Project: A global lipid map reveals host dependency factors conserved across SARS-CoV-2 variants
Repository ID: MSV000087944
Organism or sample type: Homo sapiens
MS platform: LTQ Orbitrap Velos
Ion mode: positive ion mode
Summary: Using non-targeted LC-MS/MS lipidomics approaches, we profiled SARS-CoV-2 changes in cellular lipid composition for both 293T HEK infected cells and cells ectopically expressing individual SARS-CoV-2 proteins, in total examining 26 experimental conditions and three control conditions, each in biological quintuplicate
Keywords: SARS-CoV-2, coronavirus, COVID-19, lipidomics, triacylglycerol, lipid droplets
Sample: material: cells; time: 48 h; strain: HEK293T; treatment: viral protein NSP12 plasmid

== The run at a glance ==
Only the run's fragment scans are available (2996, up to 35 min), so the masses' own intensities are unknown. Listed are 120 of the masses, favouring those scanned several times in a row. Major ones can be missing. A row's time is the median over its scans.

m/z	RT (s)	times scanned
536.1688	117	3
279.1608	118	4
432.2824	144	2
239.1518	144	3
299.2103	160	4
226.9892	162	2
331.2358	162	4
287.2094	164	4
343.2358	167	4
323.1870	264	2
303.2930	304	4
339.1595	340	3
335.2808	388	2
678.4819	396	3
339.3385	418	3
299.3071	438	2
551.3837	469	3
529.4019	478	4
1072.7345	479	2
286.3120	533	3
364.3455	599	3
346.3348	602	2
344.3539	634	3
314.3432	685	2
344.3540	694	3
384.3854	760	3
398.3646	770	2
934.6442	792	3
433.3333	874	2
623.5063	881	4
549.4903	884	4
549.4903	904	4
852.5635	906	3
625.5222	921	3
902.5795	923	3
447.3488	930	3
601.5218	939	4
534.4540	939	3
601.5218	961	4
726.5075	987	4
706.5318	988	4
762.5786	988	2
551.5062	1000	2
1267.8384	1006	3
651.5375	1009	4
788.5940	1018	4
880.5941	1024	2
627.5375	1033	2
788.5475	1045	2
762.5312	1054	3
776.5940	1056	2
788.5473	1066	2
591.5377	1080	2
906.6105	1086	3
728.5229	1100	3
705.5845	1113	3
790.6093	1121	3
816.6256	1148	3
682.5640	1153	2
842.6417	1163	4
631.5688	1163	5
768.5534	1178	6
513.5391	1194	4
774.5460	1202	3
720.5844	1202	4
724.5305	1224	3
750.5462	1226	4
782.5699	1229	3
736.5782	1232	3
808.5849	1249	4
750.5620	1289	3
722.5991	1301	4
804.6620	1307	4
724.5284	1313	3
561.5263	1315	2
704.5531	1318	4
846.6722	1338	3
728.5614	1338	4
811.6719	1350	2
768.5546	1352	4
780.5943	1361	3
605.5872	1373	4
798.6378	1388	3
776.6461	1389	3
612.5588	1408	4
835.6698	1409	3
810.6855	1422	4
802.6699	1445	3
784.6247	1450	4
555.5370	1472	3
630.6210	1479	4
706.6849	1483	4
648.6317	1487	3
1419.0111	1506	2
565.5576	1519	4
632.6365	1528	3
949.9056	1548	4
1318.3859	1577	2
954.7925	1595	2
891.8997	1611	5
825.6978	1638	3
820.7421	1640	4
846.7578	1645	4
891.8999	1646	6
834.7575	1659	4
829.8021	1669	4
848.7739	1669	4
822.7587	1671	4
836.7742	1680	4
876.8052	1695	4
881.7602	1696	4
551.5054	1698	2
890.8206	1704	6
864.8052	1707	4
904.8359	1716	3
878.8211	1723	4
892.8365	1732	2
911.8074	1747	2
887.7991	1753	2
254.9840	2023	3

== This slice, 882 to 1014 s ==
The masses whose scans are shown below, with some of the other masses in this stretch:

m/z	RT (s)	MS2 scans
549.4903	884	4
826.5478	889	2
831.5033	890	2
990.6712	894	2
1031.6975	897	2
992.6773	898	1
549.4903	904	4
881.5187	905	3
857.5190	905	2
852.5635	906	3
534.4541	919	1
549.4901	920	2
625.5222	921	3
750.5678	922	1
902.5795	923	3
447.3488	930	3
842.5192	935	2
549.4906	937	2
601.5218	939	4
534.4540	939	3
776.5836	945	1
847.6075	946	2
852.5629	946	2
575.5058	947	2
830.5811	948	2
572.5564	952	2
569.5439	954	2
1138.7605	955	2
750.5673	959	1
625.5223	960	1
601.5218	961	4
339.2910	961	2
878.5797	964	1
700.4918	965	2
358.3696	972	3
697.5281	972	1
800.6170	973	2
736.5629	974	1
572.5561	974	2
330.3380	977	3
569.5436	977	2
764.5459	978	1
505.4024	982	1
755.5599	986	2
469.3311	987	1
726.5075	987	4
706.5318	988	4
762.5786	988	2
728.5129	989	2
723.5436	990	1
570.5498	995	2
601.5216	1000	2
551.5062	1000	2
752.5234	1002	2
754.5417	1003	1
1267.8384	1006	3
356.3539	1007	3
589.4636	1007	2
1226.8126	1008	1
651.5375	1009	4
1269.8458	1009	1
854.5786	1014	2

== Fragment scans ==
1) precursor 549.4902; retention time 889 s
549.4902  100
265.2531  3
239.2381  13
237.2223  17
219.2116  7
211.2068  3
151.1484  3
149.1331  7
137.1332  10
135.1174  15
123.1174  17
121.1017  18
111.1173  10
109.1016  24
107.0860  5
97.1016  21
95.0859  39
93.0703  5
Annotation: C35H65O4+; most likely C35H66O5 as [M+H-H2O]+. No structure assigned. Confidence 0.92. Likely class: Glycerolipids.
Peaks: 549.4902 = C35H65O4+ (precursor) | 265.2531 = C18H33O+ | 239.2381 = C16H31O+ | 237.2223 = C16H29O+ | 219.2116 = C16H27+ | 211.2068 = C14H27O+ | 151.1484 = C11H19+ | 149.1331 = C11H17+ | 137.1332 = C10H17+ | 135.1174 = C10H15+ | 123.1174 = C9H15+ | 121.1017 = C9H13+ | 111.1173 = C8H15+ | 109.1016 = C8H13+ | 107.0860 = C8H11+ | 97.1016 = C7H13+ | 95.0859 = C7H11+ | 93.0703 = C7H9+

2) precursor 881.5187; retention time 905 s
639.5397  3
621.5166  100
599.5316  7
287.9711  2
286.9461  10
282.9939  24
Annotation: A weak lead: PI 36:4, C45H79O13P, [M+Na]+. This ion alone may not settle the call. Confidence 0.62.

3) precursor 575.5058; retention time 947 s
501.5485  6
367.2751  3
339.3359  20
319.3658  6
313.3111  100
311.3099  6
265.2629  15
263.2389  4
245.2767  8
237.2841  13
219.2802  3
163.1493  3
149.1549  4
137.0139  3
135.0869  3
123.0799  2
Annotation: Best ion formula, uncertain: C37H67O4+. Confidence 0.81.
Peaks: 313.3111 = C20H41O2+ | 263.2389 = C18H31O+

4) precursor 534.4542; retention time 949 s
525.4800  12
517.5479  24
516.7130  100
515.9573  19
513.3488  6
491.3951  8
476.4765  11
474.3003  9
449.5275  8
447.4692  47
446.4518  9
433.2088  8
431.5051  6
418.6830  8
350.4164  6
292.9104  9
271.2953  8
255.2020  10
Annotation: Best ion formula, uncertain: C33H60NO4+. A better scan would help confirm this. Some main peaks are unassigned, so the spectrum may be mixed.

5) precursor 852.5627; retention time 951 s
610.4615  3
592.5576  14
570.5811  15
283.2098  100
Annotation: Best ion formula, uncertain: C43H83NO13P+. A better scan would help confirm this. Some main peaks are unassigned, so the spectrum may be mixed.

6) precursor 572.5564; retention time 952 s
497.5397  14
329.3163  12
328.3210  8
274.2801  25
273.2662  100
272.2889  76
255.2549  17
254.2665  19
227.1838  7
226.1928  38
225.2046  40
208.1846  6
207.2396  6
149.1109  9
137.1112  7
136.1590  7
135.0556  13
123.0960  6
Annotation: Fragments with one fitting formula: 135.0556 C7H7N2O+. No confident formula. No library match.

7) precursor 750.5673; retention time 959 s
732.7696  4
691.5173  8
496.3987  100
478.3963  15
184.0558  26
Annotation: Best ion formula, uncertain: C40H81NO9P+. A better scan would help confirm this.

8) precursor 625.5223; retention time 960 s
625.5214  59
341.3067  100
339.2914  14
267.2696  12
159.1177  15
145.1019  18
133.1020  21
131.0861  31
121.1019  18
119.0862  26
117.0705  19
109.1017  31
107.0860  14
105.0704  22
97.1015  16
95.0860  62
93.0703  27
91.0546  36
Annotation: Best ion formula, uncertain: C41H69O4+.
Peaks: 625.5214 = C41H69O4+ (precursor) | 341.3067 = C21H41O3+ | 339.2914 = C21H39O3+ | 267.2696 = C18H35O+ | 159.1177 = C12H15+ | 145.1019 = C11H13+ | 133.1020 = C10H13+ | 131.0861 = C10H11+ | 121.1019 = C9H13+ | 119.0862 = C9H11+ | 117.0705 = C9H9+ | 109.1017 = C8H13+ | 107.0860 = C8H11+ | 105.0704 = C8H9+ | 97.1015 = C7H13+ | 95.0860 = C7H11+ | 93.0703 = C7H9+ | 91.0546 = C7H7+

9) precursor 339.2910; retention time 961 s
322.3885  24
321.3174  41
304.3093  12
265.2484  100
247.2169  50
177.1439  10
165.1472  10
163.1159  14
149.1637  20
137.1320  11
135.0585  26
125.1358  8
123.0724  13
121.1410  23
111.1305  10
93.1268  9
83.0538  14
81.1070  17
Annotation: Best ion formula, uncertain: C21H39O3+. A better scan would help confirm this. Some main peaks are unassigned, so the spectrum may be mixed.

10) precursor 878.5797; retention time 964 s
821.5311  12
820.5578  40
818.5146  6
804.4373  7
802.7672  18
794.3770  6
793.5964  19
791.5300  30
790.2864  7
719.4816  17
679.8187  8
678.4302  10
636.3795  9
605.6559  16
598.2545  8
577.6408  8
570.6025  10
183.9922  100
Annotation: Best ion formula, uncertain: C45H85NO13P+. A better scan would help confirm this.

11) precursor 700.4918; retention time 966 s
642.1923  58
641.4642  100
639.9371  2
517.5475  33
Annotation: Ion formula C36H72NNaO8P+; adduct and structure open. A better scan would help confirm this. Some main peaks are unassigned, so the spectrum may be mixed.

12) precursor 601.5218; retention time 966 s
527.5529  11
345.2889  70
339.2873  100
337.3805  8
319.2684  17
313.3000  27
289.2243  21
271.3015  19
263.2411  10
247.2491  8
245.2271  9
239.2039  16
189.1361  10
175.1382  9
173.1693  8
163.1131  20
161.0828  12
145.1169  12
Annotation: Best ion formula, uncertain: C39H69O4+. Some main peaks are unassigned, so the spectrum may be mixed.

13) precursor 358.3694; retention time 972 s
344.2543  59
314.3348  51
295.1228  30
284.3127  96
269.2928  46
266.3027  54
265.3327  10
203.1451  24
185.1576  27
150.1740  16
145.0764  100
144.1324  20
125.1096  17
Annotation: Best ion formula, uncertain: C22H48NO2+.

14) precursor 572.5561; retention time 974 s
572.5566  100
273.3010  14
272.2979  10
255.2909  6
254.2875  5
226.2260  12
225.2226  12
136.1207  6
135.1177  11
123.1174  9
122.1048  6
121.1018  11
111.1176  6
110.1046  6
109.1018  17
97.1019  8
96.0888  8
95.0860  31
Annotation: Fragments with one fitting formula: 135.1177 C10H15+, 123.1174 C9H15+, 121.1018 C9H13+, 111.1176 C8H15+, 109.1018 C8H13+, 97.1019 C7H13+, 95.0860 C7H11+. No confident formula. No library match.

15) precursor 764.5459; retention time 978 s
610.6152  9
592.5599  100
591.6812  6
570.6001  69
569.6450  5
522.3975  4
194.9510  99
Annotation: Best ion formula, uncertain: C40H79NO10P+. A better scan would help confirm this.

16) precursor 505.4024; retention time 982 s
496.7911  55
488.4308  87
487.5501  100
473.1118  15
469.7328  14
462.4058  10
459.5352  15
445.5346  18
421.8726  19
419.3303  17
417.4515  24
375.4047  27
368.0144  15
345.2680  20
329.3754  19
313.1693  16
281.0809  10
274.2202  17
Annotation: Best ion formula, uncertain: C30H53N2O4+. A better scan would help confirm this. Some main peaks are unassigned, so the spectrum may be mixed.

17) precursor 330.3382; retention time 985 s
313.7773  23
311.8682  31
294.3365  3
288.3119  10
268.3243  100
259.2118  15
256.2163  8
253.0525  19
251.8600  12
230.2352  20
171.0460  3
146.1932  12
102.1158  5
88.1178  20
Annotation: Best ion formula, uncertain: C20H44NO2+. Some main peaks are unassigned, so the spectrum may be mixed.

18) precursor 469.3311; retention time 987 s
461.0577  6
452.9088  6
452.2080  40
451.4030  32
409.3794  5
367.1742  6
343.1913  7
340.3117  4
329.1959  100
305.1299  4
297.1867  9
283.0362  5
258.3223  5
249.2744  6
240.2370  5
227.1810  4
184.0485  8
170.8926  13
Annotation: Best ion formula, uncertain: C28H46NaO4+. A better scan would help confirm this. Some main peaks are unassigned, so the spectrum may be mixed.

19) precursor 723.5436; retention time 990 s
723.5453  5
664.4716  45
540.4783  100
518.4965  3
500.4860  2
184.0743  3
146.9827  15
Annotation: [M+Na]+ of SM 34:2;O2, C39H77N2O6P. Confidence 0.98.
Peaks: 723.5453 = C39H77N2NaO6P+ (precursor) | 664.4716 = C36H68NNaO6P+ loss of C3H9N | 146.9827 = C2H5NaO4P+

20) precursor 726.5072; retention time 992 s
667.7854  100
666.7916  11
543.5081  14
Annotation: Best ion formula, uncertain: C38H74NNaO8P+. A better scan would help confirm this. Some main peaks are unassigned, so the spectrum may be mixed.

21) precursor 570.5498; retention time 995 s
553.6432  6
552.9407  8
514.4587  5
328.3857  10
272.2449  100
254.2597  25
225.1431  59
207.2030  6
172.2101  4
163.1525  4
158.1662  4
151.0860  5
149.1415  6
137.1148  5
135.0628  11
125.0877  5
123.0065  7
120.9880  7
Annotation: Best ion formula, uncertain: C35H72NO4+. A better scan would help confirm this. Some main peaks are unassigned, so the spectrum may be mixed.

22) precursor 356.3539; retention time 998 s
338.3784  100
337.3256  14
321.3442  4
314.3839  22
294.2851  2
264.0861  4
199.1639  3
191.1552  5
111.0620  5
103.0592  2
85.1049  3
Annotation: Ion formula C22H46NO2+; adduct and structure open. Some main peaks are unassigned, so the spectrum may be mixed.

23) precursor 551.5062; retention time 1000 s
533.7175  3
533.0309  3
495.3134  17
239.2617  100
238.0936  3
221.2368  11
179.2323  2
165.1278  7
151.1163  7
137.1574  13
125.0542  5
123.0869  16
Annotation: Best ion formula, uncertain: C35H67O4+. A better scan would help confirm this. Some main peaks are unassigned, so the spectrum may be mixed.

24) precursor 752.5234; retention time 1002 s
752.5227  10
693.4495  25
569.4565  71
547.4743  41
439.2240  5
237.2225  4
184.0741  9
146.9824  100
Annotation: C40H76NNaO8P+; most likely C40H76NO8P as [M+Na]+. No structure assigned. Confidence 0.98.
Peaks: 752.5227 = C40H76NNaO8P+ (precursor) | 693.4495 = C37H67NaO8P+ loss of C3H9N | 547.4743 = C35H63O4+ | 439.2240 = C21H37NaO6P+ | 237.2225 = C16H29O+ | 146.9824 = C2H5NaO4P+

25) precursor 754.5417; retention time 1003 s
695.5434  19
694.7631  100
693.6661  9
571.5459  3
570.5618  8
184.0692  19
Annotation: Best ion formula, uncertain: C42H77NO8P+. Some main peaks are unassigned, so the spectrum may be mixed.

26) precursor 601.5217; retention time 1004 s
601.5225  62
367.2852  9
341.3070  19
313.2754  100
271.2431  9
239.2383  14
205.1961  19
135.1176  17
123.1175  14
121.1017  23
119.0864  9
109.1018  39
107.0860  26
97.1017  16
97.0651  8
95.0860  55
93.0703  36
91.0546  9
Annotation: Best ion formula, uncertain: C39H69O4+.
Peaks: 601.5225 = C39H69O4+ (precursor) | 367.2852 = C22H39O4+ | 341.3070 = C21H41O3+ | 313.2754 = C19H37O3+ | 271.2431 = C20H31+ | 239.2383 = C16H31O+ | 205.1961 = C15H25+ | 135.1176 = C10H15+ | 123.1175 = C9H15+ | 121.1017 = C9H13+ | 119.0864 = C9H11+ | 109.1018 = C8H13+ | 107.0860 = C8H11+ | 97.1017 = C7H13+ | 97.0651 = C6H9O+ | 95.0860 = C7H11+ | 93.0703 = C7H9+ | 91.0546 = C7H7+

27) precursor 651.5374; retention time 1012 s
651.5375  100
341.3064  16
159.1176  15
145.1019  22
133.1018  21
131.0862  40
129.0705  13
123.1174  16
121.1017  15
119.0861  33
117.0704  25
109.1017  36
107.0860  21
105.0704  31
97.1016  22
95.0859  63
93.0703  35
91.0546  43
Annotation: C43H71O4+; most likely C43H72O5 as [M+H-H2O]+. No structure assigned. Confidence 0.95. Likely class: Glycerolipids.
Peaks: 651.5375 = C43H71O4+ (precursor) | 341.3064 = C21H41O3+ | 159.1176 = C12H15+ | 145.1019 = C11H13+ | 133.1018 = C10H13+ | 131.0862 = C10H11+ | 129.0705 = C10H9+ | 123.1174 = C9H15+ | 121.1017 = C9H13+ | 119.0861 = C9H11+ | 117.0704 = C9H9+ | 109.1017 = C8H13+ | 107.0860 = C8H11+ | 105.0704 = C8H9+ | 97.1016 = C7H13+ | 95.0859 = C7H11+ | 93.0703 = C7H9+ | 91.0546 = C7H7+

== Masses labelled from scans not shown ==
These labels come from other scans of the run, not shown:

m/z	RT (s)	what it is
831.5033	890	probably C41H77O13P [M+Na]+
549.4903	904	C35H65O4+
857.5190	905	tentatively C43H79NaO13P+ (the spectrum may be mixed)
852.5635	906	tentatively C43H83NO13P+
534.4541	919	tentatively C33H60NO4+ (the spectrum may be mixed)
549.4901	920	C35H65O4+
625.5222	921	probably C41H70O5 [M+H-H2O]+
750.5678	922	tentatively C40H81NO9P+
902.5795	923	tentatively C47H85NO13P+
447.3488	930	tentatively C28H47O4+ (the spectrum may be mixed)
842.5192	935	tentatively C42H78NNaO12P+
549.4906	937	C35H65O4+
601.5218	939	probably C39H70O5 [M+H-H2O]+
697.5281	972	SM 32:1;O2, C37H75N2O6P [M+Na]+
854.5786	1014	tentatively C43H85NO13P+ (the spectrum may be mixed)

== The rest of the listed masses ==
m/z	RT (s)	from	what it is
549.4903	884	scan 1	probably C35H66O5 [M+H-H2O]+
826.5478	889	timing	probably [M+NH4]+ of the molecule that gives 831.5033 (C41H77O13P)
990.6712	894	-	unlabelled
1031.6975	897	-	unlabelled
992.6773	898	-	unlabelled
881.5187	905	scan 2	tentatively PI 36:4, C45H79O13P [M+Na]+
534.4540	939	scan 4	tentatively C33H60NO4+ (the spectrum may be mixed)
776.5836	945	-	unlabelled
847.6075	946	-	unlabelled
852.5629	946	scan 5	tentatively C43H83NO13P+ (the spectrum may be mixed)
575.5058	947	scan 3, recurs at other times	tentatively C37H67O4+ (perhaps background, or a peak's tail)
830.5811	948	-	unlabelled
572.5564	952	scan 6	unlabelled
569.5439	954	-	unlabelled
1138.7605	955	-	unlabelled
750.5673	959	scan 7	tentatively C40H81NO9P+
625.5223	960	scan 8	tentatively C41H69O4+
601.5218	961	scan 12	tentatively C39H69O4+ (the spectrum may be mixed)
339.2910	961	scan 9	tentatively C21H39O3+ (the spectrum may be mixed)
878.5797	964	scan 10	tentatively C45H85NO13P+
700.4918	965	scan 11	probably C36H72NNaO8P+ (the spectrum may be mixed)
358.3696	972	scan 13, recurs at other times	tentatively C22H48NO2+ (perhaps background, or a peak's tail)
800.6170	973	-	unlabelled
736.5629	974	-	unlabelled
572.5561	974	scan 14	unlabelled
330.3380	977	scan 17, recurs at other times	tentatively C20H44NO2+ (the spectrum may be mixed) (perhaps background, or a peak's tail)
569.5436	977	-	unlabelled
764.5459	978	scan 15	tentatively C40H79NO10P+
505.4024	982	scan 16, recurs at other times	tentatively C30H53N2O4+ (the spectrum may be mixed) (perhaps background, or a peak's tail)
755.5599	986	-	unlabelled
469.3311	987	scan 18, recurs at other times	tentatively C28H46NaO4+ (the spectrum may be mixed) (perhaps background, or a peak's tail)
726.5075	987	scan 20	tentatively C38H74NNaO8P+ (the spectrum may be mixed)
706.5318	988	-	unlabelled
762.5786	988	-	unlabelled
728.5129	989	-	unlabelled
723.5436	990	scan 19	SM 34:2;O2, C39H77N2O6P [M+Na]+
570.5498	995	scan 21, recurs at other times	tentatively C35H72NO4+ (the spectrum may be mixed) (perhaps background, or a peak's tail)
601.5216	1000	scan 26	tentatively C39H69O4+
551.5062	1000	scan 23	tentatively C35H67O4+ (the spectrum may be mixed)
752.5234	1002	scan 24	probably C40H76NO8P [M+Na]+
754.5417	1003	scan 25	tentatively C42H77NO8P+ (the spectrum may be mixed)
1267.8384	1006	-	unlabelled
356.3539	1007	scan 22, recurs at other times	probably C22H46NO2+ (the spectrum may be mixed) (perhaps background, or a peak's tail)
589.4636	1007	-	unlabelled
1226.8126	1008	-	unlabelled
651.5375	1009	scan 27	probably C43H72O5 [M+H-H2O]+
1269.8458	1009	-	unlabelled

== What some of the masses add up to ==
- At 890 s, 2 masses probably come from one molecule, C41H77O13P: 831.5033 [M+Na]+ and 826.5478 [M+NH4]+.